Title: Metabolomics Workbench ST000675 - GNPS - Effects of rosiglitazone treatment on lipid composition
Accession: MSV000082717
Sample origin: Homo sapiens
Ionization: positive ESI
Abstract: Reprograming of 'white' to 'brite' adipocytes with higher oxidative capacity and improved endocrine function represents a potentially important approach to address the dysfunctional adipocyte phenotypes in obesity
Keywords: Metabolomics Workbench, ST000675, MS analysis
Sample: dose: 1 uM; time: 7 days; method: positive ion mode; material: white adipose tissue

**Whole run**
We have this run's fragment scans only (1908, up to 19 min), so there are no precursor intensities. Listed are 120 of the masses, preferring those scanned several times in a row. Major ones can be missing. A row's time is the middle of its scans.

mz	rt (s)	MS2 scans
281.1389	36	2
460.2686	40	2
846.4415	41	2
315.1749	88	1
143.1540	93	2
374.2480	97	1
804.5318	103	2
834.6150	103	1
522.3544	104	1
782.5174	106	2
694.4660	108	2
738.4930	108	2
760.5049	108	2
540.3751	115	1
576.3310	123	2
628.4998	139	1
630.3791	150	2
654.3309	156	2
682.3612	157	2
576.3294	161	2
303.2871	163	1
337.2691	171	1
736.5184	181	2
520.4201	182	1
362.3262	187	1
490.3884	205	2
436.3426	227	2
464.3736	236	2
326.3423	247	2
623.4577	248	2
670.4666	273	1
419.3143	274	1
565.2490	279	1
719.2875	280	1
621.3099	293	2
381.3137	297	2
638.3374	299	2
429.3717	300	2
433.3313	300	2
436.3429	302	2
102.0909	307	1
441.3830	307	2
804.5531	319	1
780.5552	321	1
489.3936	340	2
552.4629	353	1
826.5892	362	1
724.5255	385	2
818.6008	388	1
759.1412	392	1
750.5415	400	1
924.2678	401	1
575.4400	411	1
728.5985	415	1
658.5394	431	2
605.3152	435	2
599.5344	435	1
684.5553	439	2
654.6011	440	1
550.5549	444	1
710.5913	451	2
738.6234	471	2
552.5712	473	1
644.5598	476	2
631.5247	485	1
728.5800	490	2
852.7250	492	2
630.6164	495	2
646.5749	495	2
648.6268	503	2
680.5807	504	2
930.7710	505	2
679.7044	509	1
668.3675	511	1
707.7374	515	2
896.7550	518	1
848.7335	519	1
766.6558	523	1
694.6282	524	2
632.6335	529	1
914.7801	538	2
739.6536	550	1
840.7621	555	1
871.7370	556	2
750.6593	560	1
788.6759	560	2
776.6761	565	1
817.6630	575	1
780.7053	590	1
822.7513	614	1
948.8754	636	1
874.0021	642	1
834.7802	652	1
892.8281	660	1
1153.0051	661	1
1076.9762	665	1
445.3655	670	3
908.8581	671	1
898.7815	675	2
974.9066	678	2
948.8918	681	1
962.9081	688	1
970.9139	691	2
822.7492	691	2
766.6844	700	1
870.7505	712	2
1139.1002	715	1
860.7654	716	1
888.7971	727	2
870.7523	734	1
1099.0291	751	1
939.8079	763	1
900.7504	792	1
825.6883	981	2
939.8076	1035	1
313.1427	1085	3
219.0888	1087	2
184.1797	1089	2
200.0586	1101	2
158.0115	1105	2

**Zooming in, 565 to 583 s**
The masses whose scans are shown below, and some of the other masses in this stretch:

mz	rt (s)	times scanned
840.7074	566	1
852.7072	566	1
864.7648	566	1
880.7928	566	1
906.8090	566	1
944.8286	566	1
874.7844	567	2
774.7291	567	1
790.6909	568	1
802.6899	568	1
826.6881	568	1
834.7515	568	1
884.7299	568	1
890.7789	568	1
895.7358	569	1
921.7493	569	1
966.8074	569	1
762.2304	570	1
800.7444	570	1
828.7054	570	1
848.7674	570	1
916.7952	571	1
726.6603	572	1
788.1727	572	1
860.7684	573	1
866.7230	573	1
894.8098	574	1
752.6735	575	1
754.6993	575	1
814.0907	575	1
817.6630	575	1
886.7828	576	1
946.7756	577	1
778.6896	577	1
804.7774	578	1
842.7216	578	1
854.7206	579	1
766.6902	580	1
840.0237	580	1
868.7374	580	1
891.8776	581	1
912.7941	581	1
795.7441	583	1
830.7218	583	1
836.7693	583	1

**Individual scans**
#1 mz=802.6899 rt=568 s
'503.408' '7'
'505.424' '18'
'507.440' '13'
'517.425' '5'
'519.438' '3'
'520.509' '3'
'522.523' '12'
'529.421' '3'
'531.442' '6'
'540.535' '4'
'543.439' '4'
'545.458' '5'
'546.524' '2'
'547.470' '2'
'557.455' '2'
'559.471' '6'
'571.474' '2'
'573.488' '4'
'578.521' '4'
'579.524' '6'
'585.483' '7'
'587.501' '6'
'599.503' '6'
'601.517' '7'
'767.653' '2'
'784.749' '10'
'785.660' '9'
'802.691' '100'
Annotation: Best ion formula, uncertain: C50H92NO6+.
Assigned peaks: 503.408 = C32H55O4+ | 505.424 = C32H57O4+ | 507.440 = C32H59O4+ | 517.425 = C33H57O4+ | 519.438 = C33H59O4+ | 520.509 = C34H66NO2+ | 522.523 = C34H68NO2+ | 531.442 = C34H59O4+ | 540.535 = C34H70NO3+ | 543.439 = C35H59O4+ | 545.458 = C35H61O4+ | 546.524 = C36H68NO2+ | 547.470 = C35H63O4+ | 557.455 = C36H61O4+ | 559.471 = C36H63O4+ | 571.474 = C37H63O4+ | 573.488 = C37H65O4+ | 578.521 = C36H68NO4+ | 587.501 = C38H67O4+ | 599.503 = C39H67O4+ | 601.517 = C39H69O4+ | 767.653 = C50H87O5+ (loss of H2O + NH3) | 785.660 = C50H89O6+ (loss of NH3) | 802.691 = precursor

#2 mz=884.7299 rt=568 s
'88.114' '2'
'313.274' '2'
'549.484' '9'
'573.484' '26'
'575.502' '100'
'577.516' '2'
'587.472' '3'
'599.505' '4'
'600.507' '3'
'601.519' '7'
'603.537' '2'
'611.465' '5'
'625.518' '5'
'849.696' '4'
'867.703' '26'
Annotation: Best ion formula, uncertain: C55H98NO7+.
Assigned peaks: 549.484 = C35H65O4+ | 573.484 = C37H65O4+ | 575.502 = C37H67O4+ | 599.505 = C39H67O4+ | 601.519 = C39H69O4+ | 611.465 = C39H63O5+ | 625.518 = C41H69O4+ | 849.696 = C55H93O6+ (loss of H2O + NH3) | 867.703 = C55H95O7+ (loss of NH3)

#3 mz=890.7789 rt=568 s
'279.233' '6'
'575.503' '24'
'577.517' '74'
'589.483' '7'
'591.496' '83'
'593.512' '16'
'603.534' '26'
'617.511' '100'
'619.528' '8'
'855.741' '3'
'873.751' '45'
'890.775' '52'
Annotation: Best ion formula, uncertain: C55H104NO7+.
Assigned peaks: 279.233 = C18H31O2+ | 575.503 = C37H67O4+ | 577.517 = C37H69O4+ | 589.483 = C37H65O5+ | 591.496 = C37H67O5+ | 593.512 = C37H69O5+ | 603.534 = C39H71O4+ | 617.511 = C39H69O5+ | 619.528 = C39H71O5+ | 873.751 = C55H101O7+ (loss of NH3) | 890.775 = precursor

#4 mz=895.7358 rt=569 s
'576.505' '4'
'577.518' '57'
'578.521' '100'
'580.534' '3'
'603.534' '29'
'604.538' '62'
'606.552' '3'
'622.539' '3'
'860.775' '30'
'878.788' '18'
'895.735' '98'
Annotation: Best ion formula, uncertain: C55H100NaO7+.

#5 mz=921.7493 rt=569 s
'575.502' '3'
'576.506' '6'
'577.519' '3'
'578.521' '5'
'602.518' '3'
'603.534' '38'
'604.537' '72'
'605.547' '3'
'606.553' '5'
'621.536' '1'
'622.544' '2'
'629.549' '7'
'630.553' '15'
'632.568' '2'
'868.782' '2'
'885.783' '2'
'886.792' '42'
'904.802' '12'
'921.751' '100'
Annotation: Best ion formula, uncertain: C57H102NaO7+.

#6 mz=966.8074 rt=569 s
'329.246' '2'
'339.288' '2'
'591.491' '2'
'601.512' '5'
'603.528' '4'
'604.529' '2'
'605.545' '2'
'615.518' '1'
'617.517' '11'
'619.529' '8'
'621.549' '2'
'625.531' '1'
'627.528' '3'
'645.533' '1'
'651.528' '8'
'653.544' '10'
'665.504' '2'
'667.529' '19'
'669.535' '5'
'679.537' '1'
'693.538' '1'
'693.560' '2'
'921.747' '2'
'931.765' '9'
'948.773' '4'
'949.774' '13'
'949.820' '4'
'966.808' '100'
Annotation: Best ion formula, uncertain: C61H108NO7+.
Assigned peaks: 329.246 = C22H33O2+ | 339.288 = C21H39O3+ | 604.529 = C38H70NO4+ | 615.518 = C36H71O7+ | 617.517 = C39H69O5+ | 619.529 = C39H71O5+ | 621.549 = C39H73O5+ | 667.529 = C43H71O5+ | 679.537 = C44H71O5+ | 966.808 = precursor

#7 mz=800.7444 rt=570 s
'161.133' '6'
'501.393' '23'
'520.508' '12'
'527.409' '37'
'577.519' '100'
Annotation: Best ion formula, uncertain: C52H98NO4+. This scan alone may not settle the call.
Ranked candidates for C52H97NO4 [M+H]+: CCCCCC=CCC=CCCCCCCCC(=O)OCC(NC(=O)CCCCCCCCCCCCCCC)C(O)C=CCCCCCCCCCCCCC (in silico): 11% | none of these: 89%
Assigned peaks: 161.133 = C12H17+ | 520.508 = C34H66NO2+ | 577.519 = C37H69O4+

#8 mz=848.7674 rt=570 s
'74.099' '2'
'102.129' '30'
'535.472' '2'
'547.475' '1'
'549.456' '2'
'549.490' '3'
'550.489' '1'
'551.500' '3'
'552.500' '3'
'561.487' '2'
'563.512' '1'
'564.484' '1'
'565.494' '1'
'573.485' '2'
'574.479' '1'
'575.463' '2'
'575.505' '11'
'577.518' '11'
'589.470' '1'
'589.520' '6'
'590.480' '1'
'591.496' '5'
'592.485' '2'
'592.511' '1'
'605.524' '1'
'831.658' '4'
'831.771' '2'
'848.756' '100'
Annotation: Best ion formula, uncertain: C53H102NO6+. Class: Glycerolipids.
Assigned peaks: 535.472 = C34H63O4+ | 547.475 = C35H63O4+ | 549.456 = C34H61O5+ | 549.490 = C35H65O4+ | 551.500 = C35H67O4+ | 552.500 = C34H66NO4+ | 561.487 = C36H65O4+ | 575.505 = C37H67O4+ | 577.518 = C37H69O4+ | 589.520 = C38H69O4+ | 591.496 = C37H67O5+

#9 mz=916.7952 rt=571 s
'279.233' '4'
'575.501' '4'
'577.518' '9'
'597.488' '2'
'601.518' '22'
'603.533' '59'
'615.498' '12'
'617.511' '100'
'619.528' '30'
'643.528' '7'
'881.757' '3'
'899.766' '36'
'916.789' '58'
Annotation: Tentative: TG 54:4;O (C57H102O7, [M+NH4]+).
Assigned peaks: 279.233 = C18H31O2+ | 601.518 = C39H69O4+ | 603.533 = C39H71O4+ | 617.511 = C39H69O5+ | 899.766 = C57H103O7+ (loss of NH3) | 916.789 = precursor

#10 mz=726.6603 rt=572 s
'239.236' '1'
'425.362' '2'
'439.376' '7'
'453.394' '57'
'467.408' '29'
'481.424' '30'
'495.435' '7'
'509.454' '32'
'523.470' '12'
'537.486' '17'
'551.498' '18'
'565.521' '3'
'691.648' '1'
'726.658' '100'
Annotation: triacylglycerol; TG 41:0; C44H84O6; [M+NH4]+.
Assigned peaks: 425.362 = C26H49O4+ | 439.376 = C27H51O4+ | 453.394 = C28H53O4+ | 467.408 = C29H55O4+ | 481.424 = C30H57O4+ | 509.454 = C32H61O4+ | 523.470 = C33H63O4+ | 537.486 = C34H65O4+ | 565.521 = C36H69O4+ | 726.658 = precursor

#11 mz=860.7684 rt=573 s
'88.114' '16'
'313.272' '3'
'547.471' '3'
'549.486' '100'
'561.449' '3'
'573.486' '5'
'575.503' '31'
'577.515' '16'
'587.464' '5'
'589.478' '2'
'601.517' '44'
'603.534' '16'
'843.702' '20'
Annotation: The ion is C54H102NO6+.
Assigned peaks: 549.486 = C35H65O4+ | 573.486 = C37H65O4+ | 575.503 = C37H67O4+ | 577.515 = C37H69O4+ | 601.517 = C39H69O4+ | 603.534 = C39H71O4+

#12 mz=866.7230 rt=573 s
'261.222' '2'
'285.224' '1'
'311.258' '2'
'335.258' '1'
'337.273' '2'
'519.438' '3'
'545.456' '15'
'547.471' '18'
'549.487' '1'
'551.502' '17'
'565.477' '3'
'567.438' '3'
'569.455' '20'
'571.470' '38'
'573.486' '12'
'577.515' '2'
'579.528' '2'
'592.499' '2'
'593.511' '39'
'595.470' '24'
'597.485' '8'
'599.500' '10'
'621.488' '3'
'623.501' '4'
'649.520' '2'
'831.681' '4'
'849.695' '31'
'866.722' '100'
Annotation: [M+NH4]+ of TG 52:7, C55H92O6 (rule-based lipid annotation). Only the total of carbons and double bonds is known.
Assigned peaks: 261.222 = C18H29O+ | 311.258 = C19H35O3+ | 337.273 = C21H37O3+ | 519.438 = C33H59O4+ | 545.456 = C35H61O4+ | 547.471 = C35H63O4+ | 551.502 = C35H67O4+ | 567.438 = C37H59O4+ | 569.455 = C37H61O4+ | 571.470 = C37H63O4+ | 573.486 = C37H65O4+ | 577.515 = C37H69O4+ | 592.499 = C36H66NO5+ | 593.511 = C37H69O5+ | 595.470 = C39H63O4+ | 597.485 = C39H65O4+ | 599.500 = C39H67O4+ | 621.488 = C41H65O4+ | 623.501 = C41H67O4+ | 649.520 = C43H69O4+ | 831.681 = C55H91O5+ (loss of H2O + NH3) | 849.695 = C55H93O6+ (loss of NH3) | 866.722 = precursor

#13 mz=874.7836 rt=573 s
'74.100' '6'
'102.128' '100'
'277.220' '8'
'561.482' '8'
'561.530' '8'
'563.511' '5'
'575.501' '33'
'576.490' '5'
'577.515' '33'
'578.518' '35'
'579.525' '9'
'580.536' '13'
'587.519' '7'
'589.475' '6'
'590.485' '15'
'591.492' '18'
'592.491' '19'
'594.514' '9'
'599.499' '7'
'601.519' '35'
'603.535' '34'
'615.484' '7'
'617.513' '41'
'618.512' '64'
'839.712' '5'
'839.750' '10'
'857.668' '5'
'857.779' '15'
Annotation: The ion is C55H104NO6+. Class: Glycerolipids.
Assigned peaks: 561.530 = C37H69O3+ | 575.501 = C37H67O4+ | 577.515 = C37H69O4+ | 578.518 = C36H68NO4+ | 580.536 = C36H70NO4+ | 590.485 = C36H64NO5+ | 592.491 = C36H66NO5+ | 594.514 = C36H68NO5+ | 601.519 = C39H69O4+ | 603.535 = C39H71O4+ | 617.513 = C39H69O5+ | 618.512 = C38H68NO5+ | 839.750 = C55H99O5+ (loss of H2O + NH3)

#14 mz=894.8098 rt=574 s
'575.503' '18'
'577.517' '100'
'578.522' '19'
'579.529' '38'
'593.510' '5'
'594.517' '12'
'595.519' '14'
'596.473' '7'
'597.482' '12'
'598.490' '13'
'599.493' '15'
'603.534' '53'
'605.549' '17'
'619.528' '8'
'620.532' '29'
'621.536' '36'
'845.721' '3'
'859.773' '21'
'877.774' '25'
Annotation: Best ion formula, uncertain: C55H108NO7+. Class: Glycerolipids.
Assigned peaks: 577.517 = C37H69O4+ | 599.493 = C35H67O7+ | 605.549 = C39H73O4+ | 859.773 = C55H103O6+ (loss of H2O + NH3)

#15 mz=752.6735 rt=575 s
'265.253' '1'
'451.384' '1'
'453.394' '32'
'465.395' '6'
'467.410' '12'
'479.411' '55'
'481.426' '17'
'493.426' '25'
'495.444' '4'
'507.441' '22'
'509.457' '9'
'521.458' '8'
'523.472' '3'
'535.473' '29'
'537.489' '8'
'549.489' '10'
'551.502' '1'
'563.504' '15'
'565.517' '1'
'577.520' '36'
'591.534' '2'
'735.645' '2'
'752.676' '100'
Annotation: Level 3: TG 43:1 | C46H86O6 | [M+NH4]+. Sum composition; the individual chains are not resolved.
Assigned peaks: 453.394 = C28H53O4+ | 465.395 = C29H53O4+ | 467.410 = C29H55O4+ | 479.411 = C30H55O4+ | 481.426 = C30H57O4+ | 493.426 = C31H57O4+ | 495.444 = C31H59O4+ | 507.441 = C32H59O4+ | 509.457 = C32H61O4+ | 521.458 = C33H61O4+ | 523.472 = C33H63O4+ | 535.473 = C34H63O4+ | 537.489 = C34H65O4+ | 549.489 = C35H65O4+ | 563.504 = C36H67O4+ | 577.520 = C37H69O4+ | 752.676 = precursor

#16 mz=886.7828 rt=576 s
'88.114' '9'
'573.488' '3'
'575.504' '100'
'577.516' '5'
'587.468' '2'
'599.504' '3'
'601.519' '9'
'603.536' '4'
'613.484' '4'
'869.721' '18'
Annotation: Lipid: TG 53:4 (C56H100O6, [M+NH4]+).
Assigned peaks: 575.504 = C37H67O4+ | 577.516 = C37H69O4+ | 601.519 = C39H69O4+

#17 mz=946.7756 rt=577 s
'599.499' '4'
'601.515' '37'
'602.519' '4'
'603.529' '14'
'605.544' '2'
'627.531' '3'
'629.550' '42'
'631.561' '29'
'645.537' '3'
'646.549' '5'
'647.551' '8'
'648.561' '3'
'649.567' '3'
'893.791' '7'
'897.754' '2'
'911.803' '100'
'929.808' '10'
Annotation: Best ion formula, uncertain: C61H102NO6+. What was isolated is the M+2 isotope of that ion.

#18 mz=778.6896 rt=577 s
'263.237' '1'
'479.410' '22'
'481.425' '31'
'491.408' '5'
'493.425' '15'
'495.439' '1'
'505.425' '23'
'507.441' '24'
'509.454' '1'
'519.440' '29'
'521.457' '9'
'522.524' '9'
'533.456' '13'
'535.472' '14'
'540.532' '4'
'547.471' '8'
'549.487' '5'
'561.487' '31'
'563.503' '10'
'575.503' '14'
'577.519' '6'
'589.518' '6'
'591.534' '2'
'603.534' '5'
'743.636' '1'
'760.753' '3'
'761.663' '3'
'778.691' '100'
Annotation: The ion is C48H92NO6+. Class: Glycerolipids.
Assigned peaks: 263.237 = C18H31O+ | 479.410 = C30H55O4+ | 481.425 = C30H57O4+ | 491.408 = C31H55O4+ | 493.425 = C31H57O4+ | 495.439 = C31H59O4+ | 505.425 = C32H57O4+ | 507.441 = C32H59O4+ | 519.440 = C33H59O4+ | 521.457 = C33H61O4+ | 522.524 = C34H68NO2+ | 533.456 = C34H61O4+ | 535.472 = C34H63O4+ | 540.532 = C34H70NO3+ | 547.471 = C35H63O4+ | 549.487 = C35H65O4+ | 561.487 = C36H65O4+ | 563.503 = C36H67O4+ | 575.503 = C37H67O4+ | 577.519 = C37H69O4+ | 589.518 = C38H69O4+ | 591.534 = C38H71O4+ | 603.534 = C39H71O4+ | 761.663 = C48H89O6+ (loss of NH3) | 778.691 = precursor

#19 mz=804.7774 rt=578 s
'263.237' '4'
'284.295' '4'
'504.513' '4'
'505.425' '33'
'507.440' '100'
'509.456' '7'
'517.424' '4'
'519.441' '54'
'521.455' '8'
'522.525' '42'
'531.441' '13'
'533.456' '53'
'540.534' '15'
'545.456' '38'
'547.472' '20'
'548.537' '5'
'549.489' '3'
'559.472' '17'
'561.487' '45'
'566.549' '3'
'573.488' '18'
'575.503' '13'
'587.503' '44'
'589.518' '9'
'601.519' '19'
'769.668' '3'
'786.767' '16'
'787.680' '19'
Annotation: Best ion formula, uncertain: C52H102NO4+. Much of the strong signal is not assigned to this ion.

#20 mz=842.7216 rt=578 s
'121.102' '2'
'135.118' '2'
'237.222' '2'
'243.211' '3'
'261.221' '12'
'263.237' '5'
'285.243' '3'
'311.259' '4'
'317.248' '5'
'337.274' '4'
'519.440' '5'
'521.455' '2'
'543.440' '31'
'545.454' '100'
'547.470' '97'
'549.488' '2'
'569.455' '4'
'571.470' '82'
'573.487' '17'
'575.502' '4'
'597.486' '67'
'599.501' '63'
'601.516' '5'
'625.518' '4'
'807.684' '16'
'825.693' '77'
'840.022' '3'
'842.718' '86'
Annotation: Level 3: TG 50:5 | C53H92O6 | [M+NH4]+. Only the total of carbons and double bonds is known.
Assigned peaks: 261.221 = C18H29O+ | 263.237 = C18H31O+ | 317.248 = C21H33O2+ | 337.274 = C21H37O3+ | 519.440 = C33H59O4+ | 543.440 = C35H59O4+ | 545.454 = C35H61O4+ | 547.470 = C35H63O4+ | 571.470 = C37H63O4+ | 573.487 = C37H65O4+ | 597.486 = C39H65O4+ | 599.501 = C39H67O4+ | 601.516 = C39H69O4+ | 625.518 = C41H69O4+ | 807.684 = C53H91O5+ (loss of H2O + NH3) | 825.693 = C53H93O6+ (loss of NH3) | 842.718 = precursor

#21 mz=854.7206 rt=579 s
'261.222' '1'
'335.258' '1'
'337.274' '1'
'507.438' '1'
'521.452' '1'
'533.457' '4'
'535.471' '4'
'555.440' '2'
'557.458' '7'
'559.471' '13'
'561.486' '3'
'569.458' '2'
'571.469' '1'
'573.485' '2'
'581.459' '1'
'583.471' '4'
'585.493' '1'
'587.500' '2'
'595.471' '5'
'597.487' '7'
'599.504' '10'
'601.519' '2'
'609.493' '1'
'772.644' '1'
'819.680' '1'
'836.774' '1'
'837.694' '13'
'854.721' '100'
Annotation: Level 3: TG 51:6 | C54H92O6 | [M+NH4]+. Only the total of carbons and double bonds is known.
Assigned peaks: 261.222 = C18H29O+ | 335.258 = C21H35O3+ | 337.274 = C21H37O3+ | 507.438 = C32H59O4+ | 533.457 = C34H61O4+ | 535.471 = C34H63O4+ | 555.440 = C36H59O4+ | 557.458 = C36H61O4+ | 559.471 = C36H63O4+ | 561.486 = C36H65O4+ | 569.458 = C37H61O4+ | 571.469 = C37H63O4+ | 573.485 = C37H65O4+ | 581.459 = C38H61O4+ | 583.471 = C38H63O4+ | 585.493 = C38H65O4+ | 587.500 = C38H67O4+ | 595.471 = C39H63O4+ | 597.487 = C39H65O4+ | 599.504 = C39H67O4+ | 601.519 = C39H69O4+ | 609.493 = C40H65O4+ | 772.644 = C48H86NO6+ (loss of C6H10) | 837.694 = C54H93O6+ (loss of NH3) | 854.721 = precursor

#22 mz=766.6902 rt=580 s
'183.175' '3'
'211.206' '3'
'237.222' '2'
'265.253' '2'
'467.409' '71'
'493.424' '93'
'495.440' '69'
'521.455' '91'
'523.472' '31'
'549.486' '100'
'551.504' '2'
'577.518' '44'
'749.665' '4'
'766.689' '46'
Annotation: Level 3: TG 44:1 | C47H88O6 | [M+NH4]+. Sum composition; the individual chains are not resolved.
Assigned peaks: 467.409 = C29H55O4+ | 493.424 = C31H57O4+ | 495.440 = C31H59O4+ | 521.455 = C33H61O4+ | 523.472 = C33H63O4+ | 549.486 = C35H65O4+ | 577.518 = C37H69O4+ | 749.665 = C47H89O6+ (loss of NH3) | 766.689 = precursor

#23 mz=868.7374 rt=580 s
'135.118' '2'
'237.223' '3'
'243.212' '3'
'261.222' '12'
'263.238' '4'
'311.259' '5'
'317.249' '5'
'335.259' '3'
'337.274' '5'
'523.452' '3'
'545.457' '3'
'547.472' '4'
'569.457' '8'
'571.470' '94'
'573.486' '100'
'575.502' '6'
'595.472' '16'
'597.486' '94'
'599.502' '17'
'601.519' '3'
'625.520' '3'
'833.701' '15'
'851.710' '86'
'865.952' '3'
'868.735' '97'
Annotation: [M+NH4]+ of TG 52:6, C55H94O6 (rule-based lipid annotation).
Assigned peaks: 261.222 = C18H29O+ | 263.238 = C18H31O+ | 311.259 = C19H35O3+ | 317.249 = C21H33O2+ | 337.274 = C21H37O3+ | 569.457 = C37H61O4+ | 571.470 = C37H63O4+ | 573.486 = C37H65O4+ | 575.502 = C37H67O4+ | 595.472 = C39H63O4+ | 597.486 = C39H65O4+ | 599.502 = C39H67O4+ | 833.701 = C55H93O5+ (loss of H2O + NH3) | 851.710 = C55H95O6+ (loss of NH3) | 868.735 = precursor

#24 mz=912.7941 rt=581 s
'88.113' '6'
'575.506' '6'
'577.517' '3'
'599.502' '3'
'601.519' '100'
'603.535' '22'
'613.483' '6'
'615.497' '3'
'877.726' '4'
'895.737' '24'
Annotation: Likely formula C58H102O6 ([M+NH4]+, ion C58H106NO6+). Class: Glycerolipids.
Assigned peaks: 575.506 = C37H67O4+ | 601.519 = C39H69O4+ | 603.535 = C39H71O4+ | 613.483 = C39H65O5+

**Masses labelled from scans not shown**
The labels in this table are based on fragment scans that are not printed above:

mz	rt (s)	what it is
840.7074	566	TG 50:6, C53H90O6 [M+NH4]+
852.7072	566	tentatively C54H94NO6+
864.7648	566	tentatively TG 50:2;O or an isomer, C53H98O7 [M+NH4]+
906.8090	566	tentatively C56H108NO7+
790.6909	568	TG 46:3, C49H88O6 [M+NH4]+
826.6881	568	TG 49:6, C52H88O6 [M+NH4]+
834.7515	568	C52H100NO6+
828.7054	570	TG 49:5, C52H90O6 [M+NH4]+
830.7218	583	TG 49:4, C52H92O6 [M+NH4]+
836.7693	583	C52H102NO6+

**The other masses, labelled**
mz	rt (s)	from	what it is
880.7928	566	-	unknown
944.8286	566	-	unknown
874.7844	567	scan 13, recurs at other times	C55H104NO6+ (perhaps background, or a peak's tail)
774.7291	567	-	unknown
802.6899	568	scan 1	tentatively C50H92NO6+
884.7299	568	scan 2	tentatively C55H98NO7+
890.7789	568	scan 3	tentatively C55H104NO7+
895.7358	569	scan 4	tentatively C55H100NaO7+
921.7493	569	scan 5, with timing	probably [M+Na]+ of the molecule that gives 916.7952 (tentatively TG 54:4;O or an isomer)
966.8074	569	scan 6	tentatively C61H108NO7+
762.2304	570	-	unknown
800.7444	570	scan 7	tentatively C52H98NO4+
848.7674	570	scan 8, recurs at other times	tentatively C53H102NO6+ (perhaps background, or a peak's tail)
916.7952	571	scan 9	tentatively TG 54:4;O or an isomer, C57H102O7 [M+NH4]+
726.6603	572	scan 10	TG 41:0, C44H84O6 [M+NH4]+
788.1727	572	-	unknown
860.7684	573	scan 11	C54H102NO6+
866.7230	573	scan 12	TG 52:7, C55H92O6 [M+NH4]+
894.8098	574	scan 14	tentatively C55H108NO7+
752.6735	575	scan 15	TG 43:1, C46H86O6 [M+NH4]+
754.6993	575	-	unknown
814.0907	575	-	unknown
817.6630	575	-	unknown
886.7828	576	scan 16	TG 53:4, C56H100O6 [M+NH4]+
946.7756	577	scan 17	perhaps an isotope peak of C61H102NO6+
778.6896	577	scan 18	C48H92NO6+
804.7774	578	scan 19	tentatively C52H102NO4+ (the spectrum may be mixed)
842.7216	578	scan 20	TG 50:5, C53H92O6 [M+NH4]+
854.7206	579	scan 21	TG 51:6, C54H92O6 [M+NH4]+
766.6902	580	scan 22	TG 44:1, C47H88O6 [M+NH4]+
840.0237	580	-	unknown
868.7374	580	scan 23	TG 52:6, C55H94O6 [M+NH4]+
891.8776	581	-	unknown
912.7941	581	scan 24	probably C58H102O6 [M+NH4]+
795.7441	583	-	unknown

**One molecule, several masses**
- At 571 s, 2 masses probably come from one molecule, tentatively TG 54:4;O or an isomer (C57H102O7): 916.7952 [M+NH4]+ and 921.7493 [M+Na]+.